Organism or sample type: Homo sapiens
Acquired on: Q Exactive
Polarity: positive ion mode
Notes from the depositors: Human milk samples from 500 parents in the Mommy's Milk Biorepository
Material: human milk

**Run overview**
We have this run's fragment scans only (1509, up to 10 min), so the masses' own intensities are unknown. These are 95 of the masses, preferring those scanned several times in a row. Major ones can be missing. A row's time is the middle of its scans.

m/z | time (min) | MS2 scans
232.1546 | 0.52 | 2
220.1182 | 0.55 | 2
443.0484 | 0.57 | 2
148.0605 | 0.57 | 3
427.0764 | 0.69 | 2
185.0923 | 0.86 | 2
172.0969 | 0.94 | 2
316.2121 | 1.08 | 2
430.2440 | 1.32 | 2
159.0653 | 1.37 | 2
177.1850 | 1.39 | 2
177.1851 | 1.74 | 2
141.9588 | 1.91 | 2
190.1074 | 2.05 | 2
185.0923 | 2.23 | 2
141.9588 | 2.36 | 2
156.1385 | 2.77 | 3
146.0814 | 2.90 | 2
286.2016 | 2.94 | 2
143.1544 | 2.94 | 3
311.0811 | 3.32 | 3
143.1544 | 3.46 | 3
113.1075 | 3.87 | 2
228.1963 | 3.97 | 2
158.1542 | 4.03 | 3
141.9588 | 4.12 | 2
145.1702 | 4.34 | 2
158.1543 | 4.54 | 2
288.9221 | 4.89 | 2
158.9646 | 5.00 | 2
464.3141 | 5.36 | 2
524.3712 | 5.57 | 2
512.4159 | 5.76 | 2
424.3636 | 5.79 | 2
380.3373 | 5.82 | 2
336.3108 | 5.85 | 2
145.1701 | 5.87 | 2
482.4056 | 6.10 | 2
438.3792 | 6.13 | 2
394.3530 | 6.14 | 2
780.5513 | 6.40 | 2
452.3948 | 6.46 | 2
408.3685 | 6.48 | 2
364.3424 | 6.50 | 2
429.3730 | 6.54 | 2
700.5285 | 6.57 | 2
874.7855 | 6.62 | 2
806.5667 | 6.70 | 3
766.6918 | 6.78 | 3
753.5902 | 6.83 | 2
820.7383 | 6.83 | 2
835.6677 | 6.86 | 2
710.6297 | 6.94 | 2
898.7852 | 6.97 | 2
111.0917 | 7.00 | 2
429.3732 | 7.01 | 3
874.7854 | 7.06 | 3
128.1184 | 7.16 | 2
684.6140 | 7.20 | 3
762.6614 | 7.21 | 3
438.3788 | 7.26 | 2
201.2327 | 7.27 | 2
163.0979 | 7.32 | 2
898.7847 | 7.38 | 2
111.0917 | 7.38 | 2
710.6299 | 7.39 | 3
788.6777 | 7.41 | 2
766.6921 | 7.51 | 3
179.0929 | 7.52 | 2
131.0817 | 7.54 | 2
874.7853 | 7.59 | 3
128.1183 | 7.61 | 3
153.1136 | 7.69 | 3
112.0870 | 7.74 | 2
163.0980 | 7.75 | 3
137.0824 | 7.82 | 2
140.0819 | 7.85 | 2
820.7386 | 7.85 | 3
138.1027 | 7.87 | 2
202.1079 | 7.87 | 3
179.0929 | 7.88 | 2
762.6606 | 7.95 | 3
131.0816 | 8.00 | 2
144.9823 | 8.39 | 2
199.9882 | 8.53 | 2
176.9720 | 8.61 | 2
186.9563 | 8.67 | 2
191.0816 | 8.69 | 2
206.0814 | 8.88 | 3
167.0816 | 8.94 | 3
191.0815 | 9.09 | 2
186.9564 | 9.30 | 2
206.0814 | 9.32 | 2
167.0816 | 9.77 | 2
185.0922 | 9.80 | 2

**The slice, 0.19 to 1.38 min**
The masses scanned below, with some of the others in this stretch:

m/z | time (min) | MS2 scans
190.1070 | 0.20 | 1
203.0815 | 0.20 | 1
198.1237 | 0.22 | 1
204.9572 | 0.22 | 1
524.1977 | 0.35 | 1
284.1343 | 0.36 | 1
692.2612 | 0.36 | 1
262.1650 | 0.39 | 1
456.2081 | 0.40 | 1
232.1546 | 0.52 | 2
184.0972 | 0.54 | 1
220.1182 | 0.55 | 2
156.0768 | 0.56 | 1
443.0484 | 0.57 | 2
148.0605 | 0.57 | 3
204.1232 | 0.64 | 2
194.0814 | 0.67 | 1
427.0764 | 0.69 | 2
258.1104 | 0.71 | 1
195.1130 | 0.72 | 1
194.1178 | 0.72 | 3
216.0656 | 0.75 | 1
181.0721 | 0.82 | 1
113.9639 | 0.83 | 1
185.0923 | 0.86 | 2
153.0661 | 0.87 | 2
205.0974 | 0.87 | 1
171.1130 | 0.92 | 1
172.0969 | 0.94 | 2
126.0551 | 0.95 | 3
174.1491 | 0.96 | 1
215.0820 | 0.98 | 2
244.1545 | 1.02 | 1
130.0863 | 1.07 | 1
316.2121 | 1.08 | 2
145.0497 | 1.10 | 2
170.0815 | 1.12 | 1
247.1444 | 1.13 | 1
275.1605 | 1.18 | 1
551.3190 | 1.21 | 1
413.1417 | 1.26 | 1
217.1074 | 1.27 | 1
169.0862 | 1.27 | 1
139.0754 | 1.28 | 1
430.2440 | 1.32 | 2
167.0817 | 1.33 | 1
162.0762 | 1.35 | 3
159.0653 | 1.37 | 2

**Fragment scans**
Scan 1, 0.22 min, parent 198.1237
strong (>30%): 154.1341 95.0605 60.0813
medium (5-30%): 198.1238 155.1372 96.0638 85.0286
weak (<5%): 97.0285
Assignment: Tentatively Hercynine, C[N+](C)(C)C(Cc1cnc[nH]1)C(=O)[O-] (C9H15N3O2, [M+H]+).
Ranked candidates for C9H15N3O2 [M+H]+:
Hercynine, C[N+](C)(C)C(Cc1cnc[nH]1)C(=O)[O-]: 0.69
something else: 0.31
Fragment ions:
m/z 198.1238 C9H16N3O2+ precursor
m/z 154.1341 C8H16N3+ (loss of CO2)
m/z 97.0285 C5H5O2+ (loss of C4H11N3)
m/z 95.0605 C5H7N2+ (loss of C4H9NO2)
m/z 85.0286 C4H5O2+ (loss of C5H11N3)
m/z 60.0813 C3H10N+ (loss of C6H6N2O2)

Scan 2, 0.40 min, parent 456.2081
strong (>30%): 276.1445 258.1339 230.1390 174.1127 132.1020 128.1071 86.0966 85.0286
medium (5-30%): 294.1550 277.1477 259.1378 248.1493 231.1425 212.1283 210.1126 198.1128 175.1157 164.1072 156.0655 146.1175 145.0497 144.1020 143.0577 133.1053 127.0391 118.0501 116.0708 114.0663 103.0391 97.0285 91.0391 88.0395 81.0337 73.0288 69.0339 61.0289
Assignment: Ion formula C18H34NO12+; adduct and structure open.
Fragment ions:
m/z 294.1550 C12H24NO7+ (loss of C6H10O5)
m/z 276.1445 C12H22NO6+ (loss of C6H12O6)
m/z 258.1339 C12H20NO5+ (loss of C6H14O7)
m/z 248.1493 C11H22NO5+
m/z 230.1390 C11H20NO4+
m/z 212.1283 C11H18NO3+
m/z 210.1126 C11H16NO3+
m/z 198.1128 C10H16NO3+
m/z 174.1127 C8H16NO3+
m/z 164.1072 C10H14NO+
m/z 156.0655 C7H10NO3+
m/z 146.1175 C7H16NO2+
m/z 145.0497 C6H9O4+
m/z 144.1020 C7H14NO2+
m/z 132.1020 C6H14NO2+
m/z 128.1071 C7H14NO+
m/z 127.0391 C6H7O3+
m/z 118.0501 C4H8NO3+
m/z 116.0708 C5H10NO2+
m/z 103.0391 C4H7O3+
m/z 97.0285 C5H5O2+
m/z 91.0391 C3H7O3+
m/z 88.0395 C3H6NO2+
m/z 86.0966 C5H12N+
m/z 85.0286 C4H5O2+
m/z 81.0337 C5H5O+
m/z 73.0288 C3H5O2+
m/z 69.0339 C4H5O+
m/z 61.0289 C2H5O2+

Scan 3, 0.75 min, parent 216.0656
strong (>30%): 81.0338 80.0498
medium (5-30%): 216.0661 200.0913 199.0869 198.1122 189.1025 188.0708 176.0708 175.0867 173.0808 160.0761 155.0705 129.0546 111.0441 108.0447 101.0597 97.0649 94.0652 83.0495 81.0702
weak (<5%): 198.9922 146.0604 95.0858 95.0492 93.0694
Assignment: Ion formula C12H10NO3+; adduct and structure open. Another ion of the same compound would help confirm this.
Fragment ions:
m/z 216.0661 C12H10NO3+ precursor
m/z 188.0708 C11H10NO2+ (loss of CO)
m/z 160.0761 C10H10NO+ (loss of C2O2)
m/z 146.0604 C9H8NO+ (loss of C3H2O2)
m/z 111.0441 C6H7O2+ (loss of C6H3NO)
m/z 108.0447 C6H6NO+ (loss of C6H4O2)
m/z 95.0492 C6H7O+ (loss of C6H3NO2)
m/z 81.0338 C5H5O+ (loss of C7H5NO2)
m/z 80.0498 C5H6N+ (loss of C7H4O3)

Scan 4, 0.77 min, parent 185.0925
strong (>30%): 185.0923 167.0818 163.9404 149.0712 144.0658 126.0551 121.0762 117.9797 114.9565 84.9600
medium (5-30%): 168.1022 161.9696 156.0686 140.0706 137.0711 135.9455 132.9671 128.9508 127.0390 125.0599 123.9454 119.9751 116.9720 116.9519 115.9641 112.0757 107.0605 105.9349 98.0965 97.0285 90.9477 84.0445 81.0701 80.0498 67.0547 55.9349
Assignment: Ion formula C8H13N2O3+; adduct and structure open.
Fragment ions:
m/z 185.0923 C8H13N2O3+ precursor
m/z 167.0818 C8H11N2O2+ (loss of H2O)
m/z 149.0712 C8H9N2O+ (loss of 2 H2O)
m/z 144.0658 C6H10NO3+ (loss of C2H3N)
m/z 140.0706 C7H10NO2+ (loss of CH3NO)
m/z 137.0711 C7H9N2O+ (loss of CH4O2)
m/z 127.0390 C6H7O3+ (loss of C2H6N2)
m/z 126.0551 C6H8NO2+ (loss of C2H5NO)
m/z 125.0599 C7H9O2+ (loss of CH4N2O)
m/z 121.0762 C7H9N2+ (loss of CH2O2 + H2O)
m/z 112.0757 C6H10NO+ (loss of C2H3NO2)
m/z 107.0605 C6H7N2+ (loss of C2H6O3)
m/z 98.0965 C6H12N+ (loss of C2HNO3)
m/z 97.0285 C5H5O2+ (loss of C3H8N2O)
m/z 84.0445 C4H6NO+ (loss of C4H7NO2)
m/z 81.0701 C6H9+ (loss of C2H4N2O3)
m/z 80.0498 C5H6N+ (loss of C3H7NO3)
m/z 67.0547 C5H7+ (loss of C3H6N2O3)

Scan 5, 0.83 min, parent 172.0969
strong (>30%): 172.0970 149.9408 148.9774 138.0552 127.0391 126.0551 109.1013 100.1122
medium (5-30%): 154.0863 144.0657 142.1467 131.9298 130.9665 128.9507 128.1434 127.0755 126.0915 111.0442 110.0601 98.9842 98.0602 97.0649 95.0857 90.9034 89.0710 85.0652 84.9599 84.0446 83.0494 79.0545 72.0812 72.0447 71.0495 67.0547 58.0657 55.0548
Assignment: Ion formula C8H14NO3+; adduct and structure open.
Fragment ions:
m/z 172.0970 C8H14NO3+ precursor
m/z 154.0863 C8H12NO2+ (loss of H2O)
m/z 144.0657 C6H10NO3+ (loss of C2H4)
m/z 138.0552 C7H8NO2+
m/z 127.0755 C7H11O2+ (loss of CH3NO)
m/z 127.0391 C6H7O3+ (loss of C2H7N)
m/z 126.0915 C7H12NO+ (loss of CH2O2)
m/z 126.0551 C6H8NO2+ (loss of C2H6O)
m/z 111.0442 C6H7O2+ (loss of C2H7NO)
m/z 110.0601 C6H8NO+ (loss of C2H6O2)
m/z 100.1122 C6H14N+ (loss of C2O3)
m/z 98.0602 C5H8NO+ (loss of C3H6O2)
m/z 97.0649 C6H9O+ (loss of C2H5NO2)
m/z 95.0857 C7H11+ (loss of CH3NO3)
m/z 85.0652 C5H9O+ (loss of C3H5NO2)
m/z 84.0446 C4H6NO+ (loss of C4H8O2)
m/z 83.0494 C5H7O+ (loss of C3H7NO2)
m/z 79.0545 C6H7+ (loss of C2H7NO3)
m/z 72.0812 C4H10N+ (loss of C4H4O3)
m/z 72.0447 C3H6NO+ (loss of C5H8O2)
m/z 71.0495 C4H7O+ (loss of C4H7NO2)
m/z 67.0547 C5H7+ (loss of C3H7NO3)
m/z 58.0657 C3H8N+ (loss of C5H6O3)
m/z 55.0548 C4H7+ (loss of C4H7NO3)

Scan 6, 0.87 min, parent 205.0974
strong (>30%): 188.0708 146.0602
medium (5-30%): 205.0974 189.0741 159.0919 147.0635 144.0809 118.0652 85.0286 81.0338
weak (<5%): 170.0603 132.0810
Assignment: [M+H]+, C11H12N2O2, c1cccc2c(CC(N)C(=O)O)c[nH]c12, Tryptophan [level 2] The spectrum does not separate it from O=C(O)CNCc1c[nH]c2ccccc12.
Fragment ions:
m/z 205.0974 C11H13N2O2+ precursor
m/z 188.0708 C11H10NO2+ (loss of NH3)
m/z 170.0603 C11H8NO+ (loss of H2O + NH3)
m/z 159.0919 C10H11N2+ (loss of CH2O2)
m/z 146.0602 C9H8NO+ (loss of C2H5NO)
m/z 144.0809 C10H10N+ (loss of CH3NO2)
m/z 132.0810 C9H10N+ (loss of C2H3NO2)
m/z 118.0652 C8H8N+ (loss of C3H5NO2)

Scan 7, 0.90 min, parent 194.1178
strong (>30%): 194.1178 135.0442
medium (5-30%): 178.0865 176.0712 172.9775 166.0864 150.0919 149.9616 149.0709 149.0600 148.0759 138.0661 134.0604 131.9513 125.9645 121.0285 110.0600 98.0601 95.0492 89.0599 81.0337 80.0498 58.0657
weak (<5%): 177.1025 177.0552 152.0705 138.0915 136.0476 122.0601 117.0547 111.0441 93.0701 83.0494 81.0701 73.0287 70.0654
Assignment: Ion formula C11H16NO2+; adduct and structure open.
Fragment ions:
m/z 194.1178 C11H16NO2+ precursor
m/z 178.0865 C10H12NO2+ (loss of CH4)
m/z 166.0864 C9H12NO2+ (loss of C2H4)
m/z 152.0705 C8H10NO2+ (loss of C3H6)
m/z 150.0919 C9H12NO+ (loss of C2H4O)
m/z 149.0600 C9H9O2+ (loss of C2H7N)
m/z 148.0759 C9H10NO+ (loss of C2H6O)
m/z 138.0915 C8H12NO+ (loss of C3H4O)
m/z 135.0442 C8H7O2+ (loss of C3H9N)
m/z 134.0604 C8H8NO+ (loss of C3H8O)
m/z 122.0601 C7H8NO+ (loss of C4H8O)
m/z 121.0285 C7H5O2+ (loss of C4H11N)
m/z 111.0441 C6H7O2+ (loss of C5H9N)
m/z 110.0600 C6H8NO+ (loss of C5H8O)
m/z 98.0601 C5H8NO+ (loss of C6H8O)
m/z 95.0492 C6H7O+ (loss of C5H9NO)
m/z 93.0701 C7H9+ (loss of C4H7NO2)
m/z 83.0494 C5H7O+ (loss of C6H9NO)
m/z 81.0701 C6H9+ (loss of C5H7NO2)
m/z 81.0337 C5H5O+ (loss of C6H11NO)
m/z 80.0498 C5H6N+ (loss of C6H10O2)
m/z 73.0287 C3H5O2+ (loss of C8H11N)
m/z 70.0654 C4H8N+ (loss of C7H8O2)
m/z 58.0657 C3H8N+ (loss of C8H8O2)

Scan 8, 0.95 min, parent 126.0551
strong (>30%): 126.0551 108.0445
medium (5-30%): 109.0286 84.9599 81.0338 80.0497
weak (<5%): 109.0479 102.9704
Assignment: Ion C6H8NO2+, likely [M+H]+ of C6H7NO2; structure open.
Ranked candidates for C6H7NO2 [M+H]+:
4-aminobenzene-1,3-diol, Nc1ccc(O)cc1O: 0.06
4-Aminocatechol, Nc1ccc(O)c(O)c1: 0.06
3-aminobenzene-1,2-diol, Nc1cccc(O)c1O: 0.06
2-aminobenzene-1,3-diol, Nc1c(O)cccc1O: 0.05
aminohydroquinone, Nc1cc(O)ccc1O: 0.04
something else: 0.73
Fragment ions:
m/z 126.0551 C6H8NO2+ precursor
m/z 109.0286 C6H5O2+ (loss of NH3)
m/z 108.0445 C6H6NO+ (loss of H2O)
m/z 81.0338 C5H5O+ (loss of CH3NO)
m/z 80.0497 C5H6N+ (loss of CH2O2)

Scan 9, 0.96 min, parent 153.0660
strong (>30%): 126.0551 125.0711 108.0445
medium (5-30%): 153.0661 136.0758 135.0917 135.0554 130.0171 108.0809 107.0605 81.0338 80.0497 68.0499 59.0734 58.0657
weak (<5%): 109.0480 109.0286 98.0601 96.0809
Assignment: Ion C7H9N2O2+, likely [M+H]+ of C7H8N2O2; structure open.
Fragment ions:
m/z 153.0661 C7H9N2O2+ precursor
m/z 135.0554 C7H7N2O+ (loss of H2O)
m/z 126.0551 C6H8NO2+ (loss of HCN)
m/z 125.0711 C6H9N2O+ (loss of CO)
m/z 109.0286 C6H5O2+ (loss of CH4N2)
m/z 108.0445 C6H6NO+ (loss of CH3NO)
m/z 107.0605 C6H7N2+ (loss of CH2O2)
m/z 98.0601 C5H8NO+ (loss of C2HNO)
m/z 81.0338 C5H5O+ (loss of C2H4N2O)
m/z 80.0497 C5H6N+ (loss of C2H3NO2)
m/z 68.0499 C4H6N+ (loss of C3H3NO2)

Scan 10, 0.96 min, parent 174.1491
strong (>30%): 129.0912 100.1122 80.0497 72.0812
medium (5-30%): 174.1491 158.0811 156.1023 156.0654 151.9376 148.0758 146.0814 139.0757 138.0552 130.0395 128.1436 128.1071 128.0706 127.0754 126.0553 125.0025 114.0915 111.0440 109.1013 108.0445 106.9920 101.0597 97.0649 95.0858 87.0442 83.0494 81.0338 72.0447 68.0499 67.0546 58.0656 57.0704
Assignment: Ion C9H20NO2+, likely [M+H]+ of C9H19NO2; structure open.
Fragment ions:
m/z 174.1491 C9H20NO2+ precursor
m/z 129.0912 C7H13O2+ (loss of C2H7N)
m/z 128.1436 C8H18N+ (loss of CH2O2)
m/z 128.1071 C7H14NO+ (loss of C2H6O)
m/z 114.0915 C6H12NO+ (loss of C3H8O)
m/z 109.1013 C8H13+
m/z 101.0597 C5H9O2+ (loss of C4H11N)
m/z 100.1122 C6H14N+ (loss of C3H6O2)
m/z 97.0649 C6H9O+
m/z 95.0858 C7H11+
m/z 87.0442 C4H7O2+ (loss of C5H13N)
m/z 83.0494 C5H7O+
m/z 81.0338 C5H5O+
m/z 80.0497 C5H6N+
m/z 72.0812 C4H10N+ (loss of C5H10O2)
m/z 72.0447 C3H6NO+ (loss of C6H14O)
m/z 68.0499 C4H6N+
m/z 67.0546 C5H7+
m/z 58.0656 C3H8N+ (loss of C6H12O2)
m/z 57.0704 C4H9+ (loss of C5H11NO2)

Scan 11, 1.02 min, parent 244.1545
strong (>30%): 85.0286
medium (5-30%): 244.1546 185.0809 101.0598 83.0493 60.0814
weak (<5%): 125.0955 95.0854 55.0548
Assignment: Ion formula C12H22NO4+; adduct and structure open.
Fragment ions:
m/z 244.1546 C12H22NO4+ precursor
m/z 185.0809 C9H13O4+ (loss of C3H9N)
m/z 125.0955 C8H13O+ (loss of C4H9NO3)
m/z 101.0598 C5H9O2+ (loss of C7H13NO2)
m/z 95.0854 C7H11+ (loss of C5H11NO4)
m/z 85.0286 C4H5O2+ (loss of C8H17NO2)
m/z 83.0493 C5H7O+ (loss of C7H15NO3)
m/z 60.0814 C3H10N+ (loss of C9H12O4)
m/z 55.0548 C4H7+ (loss of C8H15NO4)

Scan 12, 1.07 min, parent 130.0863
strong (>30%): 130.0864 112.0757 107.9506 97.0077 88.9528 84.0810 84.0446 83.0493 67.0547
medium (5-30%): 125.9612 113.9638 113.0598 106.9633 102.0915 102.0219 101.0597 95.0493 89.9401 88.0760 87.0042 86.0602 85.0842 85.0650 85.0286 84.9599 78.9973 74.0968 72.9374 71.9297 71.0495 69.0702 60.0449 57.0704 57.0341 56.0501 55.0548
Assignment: Ion formula C6H12NO2+; adduct and structure open.
Ranked candidates:
Nipecotic acid, O=C(O)C1CCCNC1 as [M+H]+: 0.12
Afegostat, OCC1CNCC(O)C1O as [M+H-H2O]+: 0.07
2-aminocyclopentanecarboxylic acid, NC1CCCC1C(=O)O as [M+H]+: 0.03
something else: 0.78
Fragment ions:
m/z 130.0864 C6H12NO2+ precursor
m/z 113.0598 C6H9O2+ (loss of NH3)
m/z 112.0757 C6H10NO+ (loss of H2O)
m/z 102.0915 C5H12NO+ (loss of CO)
m/z 101.0597 C5H9O2+ (loss of CH3N)
m/z 95.0493 C6H7O+ (loss of H2O + NH3)
m/z 88.0760 C4H10NO+ (loss of C2H2O)
m/z 86.0602 C4H8NO+ (loss of C2H4O)
m/z 85.0650 C5H9O+ (loss of CH3NO)
m/z 85.0286 C4H5O2+ (loss of C2H7N)
m/z 84.0810 C5H10N+ (loss of CH2O2)
m/z 84.0446 C4H6NO+ (loss of C2H6O)
m/z 83.0493 C5H7O+ (loss of CH5NO)
m/z 74.0968 C4H12N+ (loss of C2O2)
m/z 71.0495 C4H7O+ (loss of C2H5NO)
m/z 69.0702 C5H9+ (loss of CH3NO2)
m/z 67.0547 C5H7+ (loss of CH5NO2)
m/z 60.0449 C2H6NO+ (loss of C4H6O)
m/z 57.0704 C4H9+ (loss of C2H3NO2)
m/z 57.0341 C3H5O+ (loss of C3H7NO)
m/z 56.0501 C3H6N+ (loss of C3H6O2)
m/z 55.0548 C4H7+ (loss of C2H5NO2)

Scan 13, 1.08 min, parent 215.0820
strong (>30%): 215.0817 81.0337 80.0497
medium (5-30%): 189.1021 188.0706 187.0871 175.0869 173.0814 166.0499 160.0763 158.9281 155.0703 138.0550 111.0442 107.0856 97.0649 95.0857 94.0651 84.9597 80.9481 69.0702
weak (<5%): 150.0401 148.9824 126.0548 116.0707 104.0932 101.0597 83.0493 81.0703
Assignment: Ion formula C12H11N2O2+; adduct and structure open.
Fragment ions:
m/z 215.0817 C12H11N2O2+ precursor
m/z 188.0706 C11H10NO2+ (loss of HCN)
m/z 187.0871 C11H11N2O+ (loss of CO)
m/z 160.0763 C10H10NO+ (loss of C2HNO)
m/z 138.0550 C7H8NO2+ (loss of C5H3N)
m/z 126.0548 C6H8NO2+ (loss of C6H3N)
m/z 111.0442 C6H7O2+ (loss of C6H4N2)
m/z 94.0651 C6H8N+ (loss of C6H3NO2)
m/z 83.0493 C5H7O+ (loss of C7H4N2O)
m/z 81.0337 C5H5O+ (loss of C7H6N2O)
m/z 80.0497 C5H6N+ (loss of C7H5NO2)

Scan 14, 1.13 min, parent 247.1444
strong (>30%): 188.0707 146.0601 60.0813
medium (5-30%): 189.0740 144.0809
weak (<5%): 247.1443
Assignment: Hypaphorine, C14H18N2O2, [M+H]+, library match (level 2). SMILES C[N+](C)(C)C(Cc1c[nH]c2ccccc12)C(=O)[O-] No standard was run, so an isomer is possible.
Fragment ions:
m/z 247.1443 C14H19N2O2+ precursor
m/z 188.0707 C11H10NO2+ (loss of C3H9N)
m/z 146.0601 C9H8NO+ (loss of C5H11NO)
m/z 144.0809 C10H10N+ (loss of C4H9NO2)
m/z 60.0813 C3H10N+ protonated trimethylamine

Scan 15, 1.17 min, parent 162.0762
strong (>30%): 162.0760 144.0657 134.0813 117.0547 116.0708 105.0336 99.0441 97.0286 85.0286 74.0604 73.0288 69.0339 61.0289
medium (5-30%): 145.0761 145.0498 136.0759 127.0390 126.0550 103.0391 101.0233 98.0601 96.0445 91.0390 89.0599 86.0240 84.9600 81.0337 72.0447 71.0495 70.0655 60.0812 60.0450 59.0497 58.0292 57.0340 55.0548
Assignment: Formula C6H11NO4 ([M+H]+), rings plus double bonds: 2. No structure assigned.
Fragment ions:
m/z 162.0760 C6H12NO4+ precursor
m/z 145.0498 C6H9O4+ (loss of NH3)
m/z 144.0657 C6H10NO3+ (loss of H2O)
m/z 134.0813 C5H12NO3+ (loss of CO)
m/z 127.0390 C6H7O3+ (loss of H2O + NH3)
m/z 126.0550 C6H8NO2+ (loss of 2 H2O)
m/z 117.0547 C5H9O3+ (loss of CH3NO)
m/z 116.0708 C5H10NO2+ (loss of CH2O2)
m/z 103.0391 C4H7O3+ (loss of C2H5NO)
m/z 101.0233 C4H5O3+ (loss of C2H7NO)
m/z 99.0441 C5H7O2+ (loss of CH5NO2)
m/z 98.0601 C5H8NO+ (loss of CH2O2 + H2O)
m/z 97.0286 C5H5O2+
m/z 96.0445 C5H6NO+
m/z 91.0390 C3H7O3+ (loss of C3H5NO)
m/z 89.0599 C4H9O2+ (loss of C2H3NO2)
m/z 86.0240 C3H4NO2+ (loss of C3H8O2)
m/z 85.0286 C4H5O2+ (loss of C2H7NO2)
m/z 81.0337 C5H5O+
m/z 74.0604 C3H8NO+ (loss of C3H4O3)
m/z 73.0288 C3H5O2+ (loss of C3H7NO2)
m/z 72.0447 C3H6NO+ (loss of C3H6O3)
m/z 71.0495 C4H7O+ (loss of C2H5NO3)
m/z 70.0655 C4H8N+ (loss of C2H4O4)
m/z 69.0339 C4H5O+ (loss of C2H7NO3)
m/z 61.0289 C2H5O2+ (loss of C4H7NO2)
m/z 60.0812 C3H10N+ (loss of C3H2O4)
m/z 60.0450 C2H6NO+ (loss of C4H6O3)
m/z 59.0497 C3H7O+ (loss of C3H5NO3)
m/z 58.0292 C2H4NO+ (loss of C4H8O3)
m/z 57.0340 C3H5O+ (loss of C3H7NO3)
m/z 55.0548 C4H7+ (loss of C2H5NO4)

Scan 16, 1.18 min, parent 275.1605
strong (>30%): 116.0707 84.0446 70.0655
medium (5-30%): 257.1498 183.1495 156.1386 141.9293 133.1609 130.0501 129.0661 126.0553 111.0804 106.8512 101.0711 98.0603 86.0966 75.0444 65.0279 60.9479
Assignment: Ion C12H23N2O5+, likely [M+H]+ of C12H22N2O5; structure open.
Ranked candidates for C12H22N2O5 [M+H]+:
2-(7-aminoheptanoylamino)pentanedioic acid, NCCCCCCC(=O)NC(CCC(=O)O)C(=O)O: 0.08
5-amino-2-(3-hydroxyheptanoylamino)-5-oxopentanoic acid, CCCCC(O)CC(=O)NC(CCC(N)=O)C(=O)O (in silico): 0.04
something else: 0.88
Fragment ions:
m/z 257.1498 C12H21N2O4+ (loss of H2O)
m/z 183.1495 C10H19N2O+ (loss of C2H4O4)
m/z 156.1386 C9H18NO+ (loss of C3H5NO4)
m/z 130.0501 C5H8NO3+ (loss of C7H15NO2)
m/z 129.0661 C5H9N2O2+ (loss of C7H14O3)
m/z 126.0553 C6H8NO2+ (loss of C6H15NO3)
m/z 116.0707 C5H10NO2+ (loss of C7H13NO3)
m/z 111.0804 C7H11O+ (loss of C5H12N2O4)
m/z 101.0711 C4H9N2O+ (loss of C8H14O4)
m/z 98.0603 C5H8NO+ (loss of C7H15NO4)
m/z 86.0966 C5H12N+ (loss of C7H11NO5)
m/z 84.0446 C4H6NO+ (loss of C8H17NO4)
m/z 75.0444 C3H7O2+
m/z 70.0655 C4H8N+

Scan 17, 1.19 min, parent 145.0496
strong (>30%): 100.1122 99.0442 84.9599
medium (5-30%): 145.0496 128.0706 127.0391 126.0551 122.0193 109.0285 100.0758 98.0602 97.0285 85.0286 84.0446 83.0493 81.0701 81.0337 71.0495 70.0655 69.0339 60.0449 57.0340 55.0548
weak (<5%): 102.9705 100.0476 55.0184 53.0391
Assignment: Ion formula C6H9O4+; adduct and structure open.
Fragment ions:
m/z 145.0496 C6H9O4+ precursor
m/z 127.0391 C6H7O3+ (loss of H2O)
m/z 109.0285 C6H5O2+ (loss of 2 H2O)
m/z 99.0442 C5H7O2+ (loss of CH2O2)
m/z 97.0285 C5H5O2+ (loss of CH4O2)
m/z 85.0286 C4H5O2+ (loss of C2H4O2)
m/z 83.0493 C5H7O+ (loss of CH2O3)
m/z 81.0337 C5H5O+ (loss of CH2O2 + H2O)
m/z 71.0495 C4H7O+ (loss of C2H2O3)
m/z 69.0339 C4H5O+ (loss of C2H4O3)
m/z 57.0340 C3H5O+ (loss of C3H4O3)
m/z 55.0548 C4H7+ (loss of C2H2O4)
m/z 55.0184 C3H3O+ (loss of C3H6O3)
m/z 53.0391 C4H5+ (loss of C2H4O4)

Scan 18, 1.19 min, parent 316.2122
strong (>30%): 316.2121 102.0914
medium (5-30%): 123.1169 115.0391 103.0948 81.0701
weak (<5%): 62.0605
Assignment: Ion C16H30NO5+, likely [M+H]+ of C16H29NO5; structure open. Likely class: Fatty Acyls.
Ranked candidates for C16H29NO5 [M+H]+:
COC(=O)CCC(=O)OCCN1C(C)(C)CC(O)CC1(C)C: 0.11
CC1(C)CC(OC(=O)CCCC(=O)O)CC(C)(C)N1CCO (in silico): 0.03
COC(=O)CCC(=O)OC1CC(C)(C)N(CCO)C(C)(C)C1 (in silico): 0.03
something else: 0.83
Fragment ions:
m/z 316.2121 C16H30NO5+ precursor
m/z 123.1169 C9H15+ (loss of C7H15NO5)
m/z 115.0391 C5H7O3+
m/z 102.0914 C5H12NO+
m/z 81.0701 C6H9+
m/z 62.0605 C2H8NO+

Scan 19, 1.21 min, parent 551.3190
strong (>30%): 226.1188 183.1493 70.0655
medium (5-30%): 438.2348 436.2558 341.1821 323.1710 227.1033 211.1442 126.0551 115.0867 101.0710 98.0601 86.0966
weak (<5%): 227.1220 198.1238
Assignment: Ion C26H43N6O7+, likely [M+H]+ of C26H42N6O7; structure open.
Fragment ions:
m/z 438.2348 C20H32N5O6+ (loss of C6H11NO)
m/z 436.2558 C21H34N5O5+ (loss of C5H9NO2)
m/z 341.1821 C15H25N4O5+
m/z 323.1710 C15H23N4O4+
m/z 226.1188 C10H16N3O3+
m/z 211.1442 C11H19N2O2+
m/z 198.1238 C9H16N3O2+
m/z 183.1493 C10H19N2O+
m/z 126.0551 C6H8NO2+
m/z 115.0867 C5H11N2O+
m/z 101.0710 C4H9N2O+
m/z 98.0601 C5H8NO+
m/z 86.0966 C5H12N+
m/z 70.0655 C4H8N+

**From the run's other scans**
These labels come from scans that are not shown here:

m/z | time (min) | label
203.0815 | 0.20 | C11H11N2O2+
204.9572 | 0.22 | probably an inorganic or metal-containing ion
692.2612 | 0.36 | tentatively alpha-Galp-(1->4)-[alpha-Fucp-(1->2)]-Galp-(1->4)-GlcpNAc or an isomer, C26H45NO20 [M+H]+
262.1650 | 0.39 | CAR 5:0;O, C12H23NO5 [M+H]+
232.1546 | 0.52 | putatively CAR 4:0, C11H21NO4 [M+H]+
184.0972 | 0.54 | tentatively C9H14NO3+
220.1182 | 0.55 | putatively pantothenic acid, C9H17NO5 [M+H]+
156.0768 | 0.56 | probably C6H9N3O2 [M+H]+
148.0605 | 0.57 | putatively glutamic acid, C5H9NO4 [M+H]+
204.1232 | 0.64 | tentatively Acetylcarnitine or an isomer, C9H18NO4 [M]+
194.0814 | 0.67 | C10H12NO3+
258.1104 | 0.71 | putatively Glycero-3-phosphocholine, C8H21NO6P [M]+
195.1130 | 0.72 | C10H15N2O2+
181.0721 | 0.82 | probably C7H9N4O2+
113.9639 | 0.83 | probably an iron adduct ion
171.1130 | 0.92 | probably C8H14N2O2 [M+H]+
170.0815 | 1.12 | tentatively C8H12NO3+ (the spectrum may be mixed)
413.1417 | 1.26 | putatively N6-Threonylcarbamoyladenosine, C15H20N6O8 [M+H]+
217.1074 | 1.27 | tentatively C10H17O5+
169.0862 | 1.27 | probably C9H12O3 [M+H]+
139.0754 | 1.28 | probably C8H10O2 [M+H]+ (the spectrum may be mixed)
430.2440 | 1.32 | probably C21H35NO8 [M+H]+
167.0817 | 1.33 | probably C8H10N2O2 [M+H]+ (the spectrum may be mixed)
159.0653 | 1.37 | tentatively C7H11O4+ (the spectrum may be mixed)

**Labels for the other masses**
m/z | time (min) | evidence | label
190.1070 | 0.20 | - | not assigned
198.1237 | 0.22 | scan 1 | tentatively Hercynine, C9H15N3O2 [M+H]+
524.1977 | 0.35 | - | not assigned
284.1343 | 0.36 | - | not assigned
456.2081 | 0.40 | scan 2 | C18H34NO12+
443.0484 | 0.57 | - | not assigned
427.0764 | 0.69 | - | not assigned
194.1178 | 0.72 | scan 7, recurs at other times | C11H16NO2+ (perhaps background, or a peak's tail)
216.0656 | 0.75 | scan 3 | probably C12H10NO3+
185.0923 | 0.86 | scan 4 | C8H13N2O3+
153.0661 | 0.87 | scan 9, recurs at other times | probably C7H8N2O2 [M+H]+ (perhaps background, or a peak's tail)
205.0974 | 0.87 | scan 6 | putatively Tryptophan or an isomer, C11H12N2O2 [M+H]+
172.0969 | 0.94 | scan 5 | C8H14NO3+
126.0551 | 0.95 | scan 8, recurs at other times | probably C6H7NO2 [M+H]+ (perhaps background, or a peak's tail)
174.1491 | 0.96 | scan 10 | probably C9H19NO2 [M+H]+
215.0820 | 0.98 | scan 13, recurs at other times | C12H11N2O2+ (perhaps background, or a peak's tail)
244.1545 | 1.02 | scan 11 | C12H22NO4+
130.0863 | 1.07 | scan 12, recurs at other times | C6H12NO2+ (perhaps background, or a peak's tail)
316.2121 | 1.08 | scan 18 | probably C16H29NO5 [M+H]+
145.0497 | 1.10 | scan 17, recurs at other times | C6H9O4+ (perhaps background, or a peak's tail)
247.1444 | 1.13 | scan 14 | putatively Hypaphorine, C14H18N2O2 [M+H]+
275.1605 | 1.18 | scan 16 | probably C12H22N2O5 [M+H]+
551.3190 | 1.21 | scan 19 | probably C26H42N6O7 [M+H]+
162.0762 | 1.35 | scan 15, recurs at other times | probably C6H11NO4 [M+H]+ (perhaps background, or a peak's tail)